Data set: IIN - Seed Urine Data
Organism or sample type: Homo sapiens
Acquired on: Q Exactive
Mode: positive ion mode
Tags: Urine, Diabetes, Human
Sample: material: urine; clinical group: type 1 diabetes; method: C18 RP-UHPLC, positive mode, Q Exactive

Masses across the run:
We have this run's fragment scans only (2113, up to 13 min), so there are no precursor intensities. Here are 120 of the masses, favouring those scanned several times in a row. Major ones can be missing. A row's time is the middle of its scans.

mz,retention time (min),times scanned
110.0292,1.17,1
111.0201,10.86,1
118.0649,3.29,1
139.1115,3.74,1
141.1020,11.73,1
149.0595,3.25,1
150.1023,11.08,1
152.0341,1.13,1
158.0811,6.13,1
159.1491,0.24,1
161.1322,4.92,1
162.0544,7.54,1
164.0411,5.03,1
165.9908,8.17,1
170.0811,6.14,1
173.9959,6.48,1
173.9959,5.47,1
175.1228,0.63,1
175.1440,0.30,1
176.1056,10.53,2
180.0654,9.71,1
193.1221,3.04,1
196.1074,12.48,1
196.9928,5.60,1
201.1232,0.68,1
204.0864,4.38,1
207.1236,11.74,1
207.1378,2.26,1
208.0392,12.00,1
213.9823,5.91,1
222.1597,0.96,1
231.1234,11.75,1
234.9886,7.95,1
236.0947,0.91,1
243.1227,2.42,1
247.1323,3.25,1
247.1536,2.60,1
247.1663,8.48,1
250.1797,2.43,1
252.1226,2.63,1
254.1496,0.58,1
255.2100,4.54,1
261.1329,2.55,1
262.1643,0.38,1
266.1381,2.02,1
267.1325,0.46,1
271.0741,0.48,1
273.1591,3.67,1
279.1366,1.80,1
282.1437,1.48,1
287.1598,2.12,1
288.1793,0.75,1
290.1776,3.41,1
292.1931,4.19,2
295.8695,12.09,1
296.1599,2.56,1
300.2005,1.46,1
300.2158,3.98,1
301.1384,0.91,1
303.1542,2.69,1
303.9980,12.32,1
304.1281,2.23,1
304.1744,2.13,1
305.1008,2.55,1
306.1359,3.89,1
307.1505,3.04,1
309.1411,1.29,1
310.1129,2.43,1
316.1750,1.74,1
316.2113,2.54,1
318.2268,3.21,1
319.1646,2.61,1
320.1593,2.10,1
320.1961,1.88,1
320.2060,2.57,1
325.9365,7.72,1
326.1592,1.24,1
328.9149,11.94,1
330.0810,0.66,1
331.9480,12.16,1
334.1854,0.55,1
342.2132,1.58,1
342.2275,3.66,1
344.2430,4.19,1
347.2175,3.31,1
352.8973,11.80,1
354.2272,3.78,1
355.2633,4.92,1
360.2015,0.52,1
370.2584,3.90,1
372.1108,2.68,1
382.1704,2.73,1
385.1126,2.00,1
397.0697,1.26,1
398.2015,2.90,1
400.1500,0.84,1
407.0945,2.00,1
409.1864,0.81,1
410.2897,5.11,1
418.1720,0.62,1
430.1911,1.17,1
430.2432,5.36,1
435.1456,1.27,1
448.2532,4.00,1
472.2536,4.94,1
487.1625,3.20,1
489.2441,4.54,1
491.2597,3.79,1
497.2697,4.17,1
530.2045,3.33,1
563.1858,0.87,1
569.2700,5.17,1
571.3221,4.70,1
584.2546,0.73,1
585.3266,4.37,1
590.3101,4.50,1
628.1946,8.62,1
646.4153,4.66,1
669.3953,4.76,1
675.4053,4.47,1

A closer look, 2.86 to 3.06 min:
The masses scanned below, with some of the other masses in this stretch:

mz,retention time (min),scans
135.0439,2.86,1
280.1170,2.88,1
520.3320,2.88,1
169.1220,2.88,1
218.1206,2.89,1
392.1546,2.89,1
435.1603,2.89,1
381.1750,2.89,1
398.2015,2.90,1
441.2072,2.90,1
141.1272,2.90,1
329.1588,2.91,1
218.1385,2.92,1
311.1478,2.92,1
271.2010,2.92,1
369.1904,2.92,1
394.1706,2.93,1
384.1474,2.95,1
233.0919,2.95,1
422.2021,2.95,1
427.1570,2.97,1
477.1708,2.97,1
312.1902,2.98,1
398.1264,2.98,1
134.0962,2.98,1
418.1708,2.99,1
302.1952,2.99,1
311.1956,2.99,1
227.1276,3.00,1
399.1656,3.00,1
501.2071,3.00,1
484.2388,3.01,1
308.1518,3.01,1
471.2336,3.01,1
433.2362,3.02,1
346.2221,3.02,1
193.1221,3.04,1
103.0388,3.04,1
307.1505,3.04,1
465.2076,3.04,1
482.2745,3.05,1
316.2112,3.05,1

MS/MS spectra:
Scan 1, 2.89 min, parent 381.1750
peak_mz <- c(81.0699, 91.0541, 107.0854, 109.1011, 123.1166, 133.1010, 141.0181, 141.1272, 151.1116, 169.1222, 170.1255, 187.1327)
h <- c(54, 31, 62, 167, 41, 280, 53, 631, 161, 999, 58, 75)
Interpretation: C16H29O10+; most likely C16H28O10 as [M+H]+. No structure assigned. Estimated probability 0.98.
Annotated peaks: 81.0699 = C6H9+ | 107.0854 = C8H11+ | 109.1011 = C8H13+ | 123.1166 = C9H15+ | 133.1010 = C10H13+ | 141.0181 = C6H5O4+ | 141.1272 = C9H17O+ | 151.1116 = C10H15O+ | 169.1222 = C10H17O2+ | 187.1327 = C10H19O3+

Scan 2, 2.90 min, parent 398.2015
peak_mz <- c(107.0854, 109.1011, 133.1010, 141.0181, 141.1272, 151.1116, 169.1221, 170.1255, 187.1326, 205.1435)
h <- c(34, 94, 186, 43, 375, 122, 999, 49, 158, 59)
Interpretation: Elutes with scan 1, and the two masses fit one molecule, C16H28O10, as [M+H]+ there and [M+NH4]+ here. So this ion is probably C16H32NO10+.
Annotated peaks: 109.1011 = C8H13+ | 133.1010 = C10H13+ | 141.0181 = C6H5O4+ | 141.1272 = C9H17O+ | 151.1116 = C10H15O+ | 169.1221 = C10H17O2+ | 187.1326 = C10H19O3+ | 205.1435 = C10H21O4+

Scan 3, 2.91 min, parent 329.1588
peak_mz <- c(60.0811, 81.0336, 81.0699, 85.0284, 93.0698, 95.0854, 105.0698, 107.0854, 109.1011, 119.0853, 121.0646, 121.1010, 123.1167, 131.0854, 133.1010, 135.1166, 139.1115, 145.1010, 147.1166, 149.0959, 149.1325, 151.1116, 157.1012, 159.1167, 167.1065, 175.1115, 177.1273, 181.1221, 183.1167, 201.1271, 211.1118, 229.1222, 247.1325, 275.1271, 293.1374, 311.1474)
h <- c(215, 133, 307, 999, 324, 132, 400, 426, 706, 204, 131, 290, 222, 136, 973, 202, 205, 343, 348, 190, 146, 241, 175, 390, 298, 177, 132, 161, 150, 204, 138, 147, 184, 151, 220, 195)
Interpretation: Ion formula C16H25O7+; adduct and structure open. Estimated probability 0.98.
Annotated peaks: 81.0336 = C5H5O+ | 81.0699 = C6H9+ | 85.0284 = C4H5O2+ | 93.0698 = C7H9+ | 95.0854 = C7H11+ | 105.0698 = C8H9+ | 107.0854 = C8H11+ | 109.1011 = C8H13+ | 119.0853 = C9H11+ | 121.0646 = C8H9O+ | 121.1010 = C9H13+ | 123.1167 = C9H15+ | 131.0854 = C10H11+ | 133.1010 = C10H13+ | 135.1166 = C10H15+ | 139.1115 = C9H15O+ | 145.1010 = C11H13+ | 147.1166 = C11H15+ | 149.0959 = C10H13O+ | 149.1325 = C11H17+ | 151.1116 = C10H15O+ | 157.1012 = C12H13+ | 159.1167 = C12H15+ | 167.1065 = C10H15O2+ | 175.1115 = C12H15O+ | 177.1273 = C12H17O+ | 181.1221 = C11H17O2+ | 183.1167 = C14H15+ | 201.1271 = C14H17O+ | 211.1118 = C15H15O+ | 229.1222 = C15H17O2+ | 247.1325 = C15H19O3+ | 275.1271 = C16H19O4+ (loss of 3 H2O) | 293.1374 = C16H21O5+ (loss of 2 H2O) | 311.1474 = C16H23O6+ (loss of H2O)

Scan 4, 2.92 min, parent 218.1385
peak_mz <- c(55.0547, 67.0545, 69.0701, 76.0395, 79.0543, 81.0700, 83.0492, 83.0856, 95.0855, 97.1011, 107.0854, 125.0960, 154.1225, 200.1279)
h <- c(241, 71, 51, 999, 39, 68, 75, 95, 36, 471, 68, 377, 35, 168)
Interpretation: Ion formula C10H20NO4+; adduct and structure open. Estimated probability 1.00. Class: Carboxylic acids and derivatives.
Annotated peaks: 55.0547 = C4H7+ | 67.0545 = C5H7+ | 69.0701 = C5H9+ | 76.0395 = C2H6NO2+ | 81.0700 = C6H9+ | 83.0492 = C5H7O+ | 83.0856 = C6H11+ | 97.1011 = C7H13+ | 107.0854 = C8H11+ | 125.0960 = C8H13O+ (loss of C2H7NO3) | 200.1279 = C10H18NO3+ (loss of H2O)

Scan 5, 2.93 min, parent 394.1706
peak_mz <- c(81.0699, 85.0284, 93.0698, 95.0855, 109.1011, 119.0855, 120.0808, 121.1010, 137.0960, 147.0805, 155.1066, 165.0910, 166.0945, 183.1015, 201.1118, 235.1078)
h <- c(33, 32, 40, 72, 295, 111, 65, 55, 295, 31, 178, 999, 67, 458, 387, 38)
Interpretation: C16H28NO10+; most likely C16H24O10 as [M+NH4]+. No structure assigned. Estimated probability 0.96.
Annotated peaks: 93.0698 = C7H9+ | 95.0855 = C7H11+ | 109.1011 = C8H13+ | 119.0855 = C9H11+ | 121.1010 = C9H13+ | 137.0960 = C9H13O+ | 155.1066 = C9H15O2+ | 165.0910 = C10H13O2+ | 183.1015 = C10H15O3+ | 201.1118 = C10H17O4+

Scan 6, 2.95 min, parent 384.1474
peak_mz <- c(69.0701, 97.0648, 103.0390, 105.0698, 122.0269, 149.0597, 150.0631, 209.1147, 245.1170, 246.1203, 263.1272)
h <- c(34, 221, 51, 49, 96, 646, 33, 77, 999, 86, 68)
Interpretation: Best ion formula, uncertain: C18H26NO6S+. Estimated probability 0.71.
Annotated peaks: 97.0648 = C6H9O+ | 103.0390 = C4H7O3+ | 105.0698 = C8H9+ | 122.0269 = C3H8NO2S+ | 149.0597 = C9H9O2+ | 245.1170 = C15H17O3+ | 263.1272 = C15H19O4+

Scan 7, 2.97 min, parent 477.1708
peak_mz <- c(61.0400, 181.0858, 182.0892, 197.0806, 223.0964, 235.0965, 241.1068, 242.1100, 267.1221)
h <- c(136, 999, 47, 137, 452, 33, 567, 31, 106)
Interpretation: Ranked ion formulas (unconfirmed): C19H29N2O12+, score 0.63. If C19H29N2O12+: assigned product ions: 267.1221 C14H19O5+, 241.1068 C12H17O5+, 223.0964 C12H15O4+, 197.0806 C10H13O4+, 181.0858 C10H13O3+. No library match.

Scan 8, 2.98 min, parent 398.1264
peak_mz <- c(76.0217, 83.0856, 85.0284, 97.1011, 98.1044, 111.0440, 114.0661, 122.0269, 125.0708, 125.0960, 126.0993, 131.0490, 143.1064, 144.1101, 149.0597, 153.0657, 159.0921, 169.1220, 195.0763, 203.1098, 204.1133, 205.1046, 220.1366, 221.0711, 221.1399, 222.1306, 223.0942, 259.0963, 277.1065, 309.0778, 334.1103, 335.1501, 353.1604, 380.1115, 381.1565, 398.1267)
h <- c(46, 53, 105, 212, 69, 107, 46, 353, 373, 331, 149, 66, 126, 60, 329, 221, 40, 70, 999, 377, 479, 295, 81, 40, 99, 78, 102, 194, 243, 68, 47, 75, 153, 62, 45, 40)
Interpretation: Low-mass fragments fit 169.1220 C10H17O2+, 153.0657 C7H9N2O2+, 143.1064 C8H15O2+, 125.0960 C8H13O+, 125.0708 C6H9N2O+, 111.0440 C6H7O2+, 97.1011 C7H13+, 85.0284 C4H5O2+, 83.0856 C6H11+. Formula: undetermined. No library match.

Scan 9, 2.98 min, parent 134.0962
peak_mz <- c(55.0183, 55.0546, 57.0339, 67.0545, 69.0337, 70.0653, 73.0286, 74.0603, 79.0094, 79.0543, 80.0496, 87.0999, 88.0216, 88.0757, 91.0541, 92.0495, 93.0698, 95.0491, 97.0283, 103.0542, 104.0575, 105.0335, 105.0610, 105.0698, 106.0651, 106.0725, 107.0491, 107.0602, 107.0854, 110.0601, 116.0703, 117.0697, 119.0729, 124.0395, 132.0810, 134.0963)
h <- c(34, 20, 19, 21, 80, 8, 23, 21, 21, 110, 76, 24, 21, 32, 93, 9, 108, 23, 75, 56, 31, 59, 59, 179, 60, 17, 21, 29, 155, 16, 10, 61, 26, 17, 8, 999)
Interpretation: Ion formula C9H12N+; adduct and structure open. Estimated probability 0.99.
Annotated peaks: 55.0546 = C4H7+ (loss of C5H5N) | 67.0545 = C5H7+ (loss of C4H5N) | 70.0653 = C4H8N+ (loss of C5H4) | 79.0543 = C6H7+ (loss of C3H5N) | 80.0496 = C5H6N+ (loss of C4H6) | 91.0541 = C7H7+ (loss of C2H5N) | 92.0495 = C6H6N+ (loss of C3H6) | 93.0698 = C7H9+ (loss of C2H3N) | 103.0542 = C8H7+ (loss of CH5N) | 105.0698 = C8H9+ (loss of CH3N) | 106.0651 = C7H8N+ (loss of C2H4) | 107.0854 = C8H11+ (loss of HCN) | 117.0697 = C9H9+ (loss of NH3) | 119.0729 = C8H9N+• | 134.0963 = C9H12N+ (precursor)

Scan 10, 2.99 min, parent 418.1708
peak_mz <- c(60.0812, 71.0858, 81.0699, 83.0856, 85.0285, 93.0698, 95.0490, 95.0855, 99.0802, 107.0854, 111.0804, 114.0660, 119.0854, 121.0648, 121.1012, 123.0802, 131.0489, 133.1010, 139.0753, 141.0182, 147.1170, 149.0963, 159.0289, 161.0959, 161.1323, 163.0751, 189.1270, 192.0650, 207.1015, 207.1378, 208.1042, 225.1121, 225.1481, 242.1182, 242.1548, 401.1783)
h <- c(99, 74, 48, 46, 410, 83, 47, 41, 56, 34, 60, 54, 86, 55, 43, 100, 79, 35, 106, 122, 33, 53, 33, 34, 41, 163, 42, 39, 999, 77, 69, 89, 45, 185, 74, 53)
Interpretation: Best ion formula, uncertain: C18H28NO10+. A better scan would help confirm this. Estimated probability 0.74.
Annotated peaks: 71.0858 = C5H11+ | 81.0699 = C6H9+ | 83.0856 = C6H11+ | 85.0285 = C4H5O2+ | 93.0698 = C7H9+ | 95.0490 = C6H7O+ | 95.0855 = C7H11+ | 99.0802 = C6H11O+ | 111.0804 = C7H11O+ | 119.0854 = C9H11+ | 121.0648 = C8H9O+ | 121.1012 = C9H13+ | 123.0802 = C8H11O+ | 131.0489 = C9H7O+ | 139.0753 = C8H11O2+ | 141.0182 = C6H5O4+ | 149.0963 = C10H13O+ | 161.1323 = C12H17+ | 163.0751 = C10H11O2+ | 189.1270 = C13H17O+ | 207.1015 = C12H15O3+ | 207.1378 = C13H19O2+ | 225.1121 = C12H17O4+ | 225.1481 = C13H21O3+ | 242.1182 = C15H16NO2+

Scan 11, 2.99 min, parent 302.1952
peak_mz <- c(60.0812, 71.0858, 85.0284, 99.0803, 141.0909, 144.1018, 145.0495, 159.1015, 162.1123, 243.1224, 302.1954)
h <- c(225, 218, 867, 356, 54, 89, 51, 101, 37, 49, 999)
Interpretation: Lipid: CAR 8:1;O (C15H27NO5, [M+H]+).
Annotated peaks: 60.0812 = C3H10N+ | 71.0858 = C5H11+ | 85.0284 = C4H5O2+ | 99.0803 = C6H11O+ | 141.0909 = C8H13O2+ | 144.1018 = C7H14NO2+ | 145.0495 = C6H9O4+ | 159.1015 = C8H15O3+ | 162.1123 = C7H16NO3+ | 243.1224 = C12H19O5+ (loss of C3H9N) | 302.1954 = C15H28NO5+ (precursor)

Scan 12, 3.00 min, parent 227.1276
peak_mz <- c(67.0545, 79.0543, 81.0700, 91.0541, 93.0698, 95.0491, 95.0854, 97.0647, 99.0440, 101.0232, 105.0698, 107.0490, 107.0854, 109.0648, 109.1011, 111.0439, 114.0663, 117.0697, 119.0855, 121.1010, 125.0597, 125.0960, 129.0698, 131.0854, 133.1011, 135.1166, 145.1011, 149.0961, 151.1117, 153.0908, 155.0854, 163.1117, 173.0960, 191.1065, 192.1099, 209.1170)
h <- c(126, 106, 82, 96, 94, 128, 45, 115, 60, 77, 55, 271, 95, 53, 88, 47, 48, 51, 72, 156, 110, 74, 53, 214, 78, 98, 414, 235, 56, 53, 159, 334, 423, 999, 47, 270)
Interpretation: Ion formula C12H19O4+; adduct and structure open. Estimated probability 1.00.
Annotated peaks: 67.0545 = C5H7+ | 79.0543 = C6H7+ | 81.0700 = C6H9+ | 91.0541 = C7H7+ | 93.0698 = C7H9+ | 95.0491 = C6H7O+ | 95.0854 = C7H11+ | 97.0647 = C6H9O+ | 99.0440 = C5H7O2+ | 101.0232 = C4H5O3+ | 105.0698 = C8H9+ | 107.0490 = C7H7O+ | 107.0854 = C8H11+ | 109.0648 = C7H9O+ | 109.1011 = C8H13+ | 111.0439 = C6H7O2+ | 117.0697 = C9H9+ | 119.0855 = C9H11+ | 121.1010 = C9H13+ | 125.0597 = C7H9O2+ | 125.0960 = C8H13O+ | 129.0698 = C10H9+ | 131.0854 = C10H11+ | 133.1011 = C10H13+ (loss of C2H6O4) | 135.1166 = C10H15+ (loss of C2H4O4) | 145.1011 = C11H13+ | 149.0961 = C10H13O+ (loss of C2H6O3) | 151.1117 = C10H15O+ (loss of C2H4O3) | 153.0908 = C9H13O2+ (loss of C3H6O2) | 155.0854 = C12H11+ | 163.1117 = C11H15O+ (loss of CH2O2 + H2O) | 173.0960 = C12H13O+ (loss of 3 H2O) | 191.1065 = C12H15O2+ (loss of 2 H2O) | 209.1170 = C12H17O3+ (loss of H2O)

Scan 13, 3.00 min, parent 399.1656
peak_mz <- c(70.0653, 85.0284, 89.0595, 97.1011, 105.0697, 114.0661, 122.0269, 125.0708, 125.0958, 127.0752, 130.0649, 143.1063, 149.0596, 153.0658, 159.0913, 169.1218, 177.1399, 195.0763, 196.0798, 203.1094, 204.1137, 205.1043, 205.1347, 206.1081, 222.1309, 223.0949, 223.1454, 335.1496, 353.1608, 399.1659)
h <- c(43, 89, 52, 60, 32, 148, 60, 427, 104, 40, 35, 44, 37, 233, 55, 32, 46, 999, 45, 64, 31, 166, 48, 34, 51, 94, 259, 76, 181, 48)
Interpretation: C20H23N4O5+; most likely C20H22N4O5 as [M+H]+. No structure assigned. Estimated probability 0.96. Class: Carboxylic acids and derivatives.
Annotated peaks: 70.0653 = C4H8N+ | 85.0284 = C4H5O2+ | 97.1011 = C7H13+ | 114.0661 = C4H8N3O+ | 125.0708 = C6H9N2O+ | 125.0958 = C8H13O+ | 143.1063 = C8H15O2+ | 153.0658 = C7H9N2O2+ | 159.0913 = C10H11N2+ | 195.0763 = C9H11N2O3+ | 335.1496 = C19H19N4O2+ (loss of CH2O2 + H2O) | 353.1608 = C19H21N4O3+ (loss of CH2O2) | 399.1659 = C20H23N4O5+ (precursor)
Chance of each structure for C20H22N4O5 [M+H]+: O=C(CC1NC(=O)C2CCCN2C1=O)NC(Cc1c[nH]c2ccccc12)C(=O)O (in silico): 21% | none of these: 79%

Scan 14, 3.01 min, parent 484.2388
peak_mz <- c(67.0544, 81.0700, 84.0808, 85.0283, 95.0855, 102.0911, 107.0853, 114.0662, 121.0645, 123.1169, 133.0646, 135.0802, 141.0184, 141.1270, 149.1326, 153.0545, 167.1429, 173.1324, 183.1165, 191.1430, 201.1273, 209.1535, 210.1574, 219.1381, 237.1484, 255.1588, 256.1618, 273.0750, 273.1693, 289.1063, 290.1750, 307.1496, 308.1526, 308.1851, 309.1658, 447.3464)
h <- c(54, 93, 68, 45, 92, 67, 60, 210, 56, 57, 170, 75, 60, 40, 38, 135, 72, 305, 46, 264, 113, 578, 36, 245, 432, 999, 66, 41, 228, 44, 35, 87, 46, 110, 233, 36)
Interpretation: C20H38NO12+; most likely C20H34O12 as [M+NH4]+. No structure assigned. Estimated probability 0.93. Class: Fatty Acyls.
Annotated peaks: 67.0544 = C5H7+ | 81.0700 = C6H9+ | 85.0283 = C4H5O2+ | 95.0855 = C7H11+ | 107.0853 = C8H11+ | 121.0645 = C8H9O+ | 123.1169 = C9H15+ | 133.0646 = C9H9O+ | 135.0802 = C9H11O+ | 141.0184 = C6H5O4+ | 141.1270 = C9H17O+ | 153.0545 = C8H9O3+ | 167.1429 = C11H19O+ | 173.1324 = C13H17+ | 183.1165 = C14H15+ | 191.1430 = C13H19O+ | 201.1273 = C14H17O+ | 209.1535 = C13H21O2+ | 219.1381 = C14H19O2+ | 237.1484 = C14H21O3+ | 255.1588 = C14H23O4+ | 273.1693 = C14H25O5+ | 308.1851 = C17H26NO4+

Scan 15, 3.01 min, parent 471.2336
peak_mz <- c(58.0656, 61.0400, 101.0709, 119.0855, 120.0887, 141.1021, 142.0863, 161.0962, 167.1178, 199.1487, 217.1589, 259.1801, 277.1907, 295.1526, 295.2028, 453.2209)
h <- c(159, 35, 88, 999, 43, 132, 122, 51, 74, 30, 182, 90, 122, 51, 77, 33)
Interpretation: Ranked ion formulas (unconfirmed): C22H35N2O9+, score 0.73; C23H31N6O5+, score 0.11. The first would be C22H34N2O9 as [M+H]+. If C22H35N2O9+: assigned product ions: 295.1526 C16H23O5+, 277.1907 C16H25N2O2+, 259.1801 C16H23N2O+, 217.1589 C15H21O+, 167.1178 C9H15N2O+, 161.0962 C11H13O+, 142.0863 C7H12NO2+, 141.1021 C7H13N2O+, 119.0855 C9H11+, 101.0709 C4H9N2O+, 58.0656 C3H8N+. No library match.

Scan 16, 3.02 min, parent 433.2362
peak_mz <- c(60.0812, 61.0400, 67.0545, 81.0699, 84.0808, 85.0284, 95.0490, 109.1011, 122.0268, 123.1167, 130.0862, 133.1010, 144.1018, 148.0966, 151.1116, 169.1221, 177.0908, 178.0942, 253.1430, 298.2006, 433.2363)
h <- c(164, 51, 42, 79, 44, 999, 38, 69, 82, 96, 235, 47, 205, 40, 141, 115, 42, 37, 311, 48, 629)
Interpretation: C20H37N2O6S+; most likely C20H36N2O6S as [M+H]+. No structure assigned. Estimated probability 0.93.
Annotated peaks: 60.0812 = C3H10N+ | 67.0545 = C5H7+ | 81.0699 = C6H9+ | 84.0808 = C5H10N+ | 85.0284 = C4H5O2+ | 109.1011 = C8H13+ | 122.0268 = C3H8NO2S+ | 123.1167 = C9H15+ | 130.0862 = C6H12NO2+ | 133.1010 = C10H13+ | 144.1018 = C7H14NO2+ | 151.1116 = C10H15O+ | 169.1221 = C10H17O2+ | 177.0908 = C11H13O2+ | 253.1430 = C14H21O4+ | 298.2006 = C16H28NO4+ | 433.2363 = C20H37N2O6S+ (precursor)
Chance of each structure for C20H36N2O6S [M+H]+: CCCCCC=CC(CC(=O)OC(CC(=O)[O-])C[N+](C)(C)C)SCC(N)C(=O)O (in silico): 14% | CCCCCC=CC(CC(=O)OC(CCC(=O)[O-])[N+](C)(C)C)SCC(N)C(=O)O (in silico): 3% | none of these: 83%

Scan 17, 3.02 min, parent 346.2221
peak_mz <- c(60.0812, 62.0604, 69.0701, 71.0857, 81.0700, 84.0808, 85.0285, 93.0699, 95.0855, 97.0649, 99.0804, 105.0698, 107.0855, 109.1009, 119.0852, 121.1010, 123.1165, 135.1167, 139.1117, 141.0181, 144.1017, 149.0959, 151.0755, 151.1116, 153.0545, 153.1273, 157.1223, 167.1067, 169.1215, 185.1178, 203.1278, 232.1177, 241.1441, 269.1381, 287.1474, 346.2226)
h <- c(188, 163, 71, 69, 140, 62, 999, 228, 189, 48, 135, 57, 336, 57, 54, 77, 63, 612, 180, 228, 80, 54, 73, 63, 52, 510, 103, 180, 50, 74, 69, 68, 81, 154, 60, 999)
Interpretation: acylcarnitine; CAR 10:1;O2; C17H31NO6; [M+H]+.
Annotated peaks: 60.0812 = C3H10N+ | 62.0604 = C2H8NO+ | 69.0701 = C5H9+ | 71.0857 = C5H11+ | 81.0700 = C6H9+ | 84.0808 = C5H10N+ | 85.0285 = C4H5O2+ | 93.0699 = C7H9+ | 95.0855 = C7H11+ | 97.0649 = C6H9O+ | 99.0804 = C6H11O+ | 105.0698 = C8H9+ | 107.0855 = C8H11+ | 109.1009 = C8H13+ | 119.0852 = C9H11+ | 121.1010 = C9H13+ | 123.1165 = C9H15+ | 135.1167 = C10H15+ | 139.1117 = C9H15O+ | 141.0181 = C6H5O4+ | 144.1017 = C7H14NO2+ | 149.0959 = C10H13O+ | 151.0755 = C9H11O2+ | 151.1116 = C10H15O+ | 153.0545 = C8H9O3+ | 153.1273 = C10H17O+ | 157.1223 = C9H17O2+ | 167.1067 = C10H15O2+ | 169.1215 = C10H17O2+ | 185.1178 = C10H17O3+ | 203.1278 = C10H19O4+ | 232.1177 = C10H18NO5+ | 241.1441 = C13H21O4+ | 269.1381 = C14H21O5+ | 346.2226 = C17H32NO6+ (precursor)

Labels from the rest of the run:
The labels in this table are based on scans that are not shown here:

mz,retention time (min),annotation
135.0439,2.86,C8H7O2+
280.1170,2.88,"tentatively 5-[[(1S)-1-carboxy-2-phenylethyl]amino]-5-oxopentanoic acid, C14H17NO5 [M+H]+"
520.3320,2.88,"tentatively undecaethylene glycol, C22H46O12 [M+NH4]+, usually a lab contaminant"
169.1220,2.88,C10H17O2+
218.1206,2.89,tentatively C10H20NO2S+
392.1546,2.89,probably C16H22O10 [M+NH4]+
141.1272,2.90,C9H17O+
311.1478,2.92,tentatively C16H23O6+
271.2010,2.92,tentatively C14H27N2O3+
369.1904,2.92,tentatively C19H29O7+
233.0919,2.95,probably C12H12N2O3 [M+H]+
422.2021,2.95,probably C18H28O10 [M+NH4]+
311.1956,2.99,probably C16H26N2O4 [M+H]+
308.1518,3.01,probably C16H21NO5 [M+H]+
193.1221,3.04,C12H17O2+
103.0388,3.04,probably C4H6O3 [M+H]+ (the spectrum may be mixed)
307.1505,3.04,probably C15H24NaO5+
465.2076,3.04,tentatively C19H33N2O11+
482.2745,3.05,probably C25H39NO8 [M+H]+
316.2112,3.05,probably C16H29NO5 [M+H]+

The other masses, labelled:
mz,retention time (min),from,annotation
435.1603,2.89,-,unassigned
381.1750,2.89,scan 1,probably C16H28O10 [M+H]+
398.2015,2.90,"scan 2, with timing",probably [M+NH4]+ of the molecule that gives 381.1750 (C16H28O10)
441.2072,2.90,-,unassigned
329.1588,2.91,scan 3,C16H25O7+
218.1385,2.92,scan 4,C10H20NO4+
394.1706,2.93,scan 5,probably C16H24O10 [M+NH4]+
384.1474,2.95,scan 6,tentatively C18H26NO6S+
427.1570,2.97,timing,probably [M+Na]+ of the molecule that gives 422.2021 (C18H28O10)
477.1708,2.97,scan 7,unassigned
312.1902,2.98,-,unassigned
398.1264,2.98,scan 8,unassigned
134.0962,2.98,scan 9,C9H12N+
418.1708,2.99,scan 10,tentatively C18H28NO10+
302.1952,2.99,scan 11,"CAR 8:1;O, C15H27NO5 [M+H]+"
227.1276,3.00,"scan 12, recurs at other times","C12H19O4+ (perhaps background, or a peak's tail)"
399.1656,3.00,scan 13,probably C20H22N4O5 [M+H]+
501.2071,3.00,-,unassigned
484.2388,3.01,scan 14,probably C20H34O12 [M+NH4]+
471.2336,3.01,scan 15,unassigned
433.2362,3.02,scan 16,probably C20H36N2O6S [M+H]+
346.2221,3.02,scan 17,"CAR 10:1;O2, C17H31NO6 [M+H]+"

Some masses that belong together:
- At 2.89 min, 2 masses probably come from one molecule, C16H28O10: 381.1750 [M+H]+ and 398.2015 [M+NH4]+.
- At 2.95 min, 2 masses probably come from one molecule, C18H28O10: 422.2021 [M+NH4]+ and 427.1570 [M+Na]+.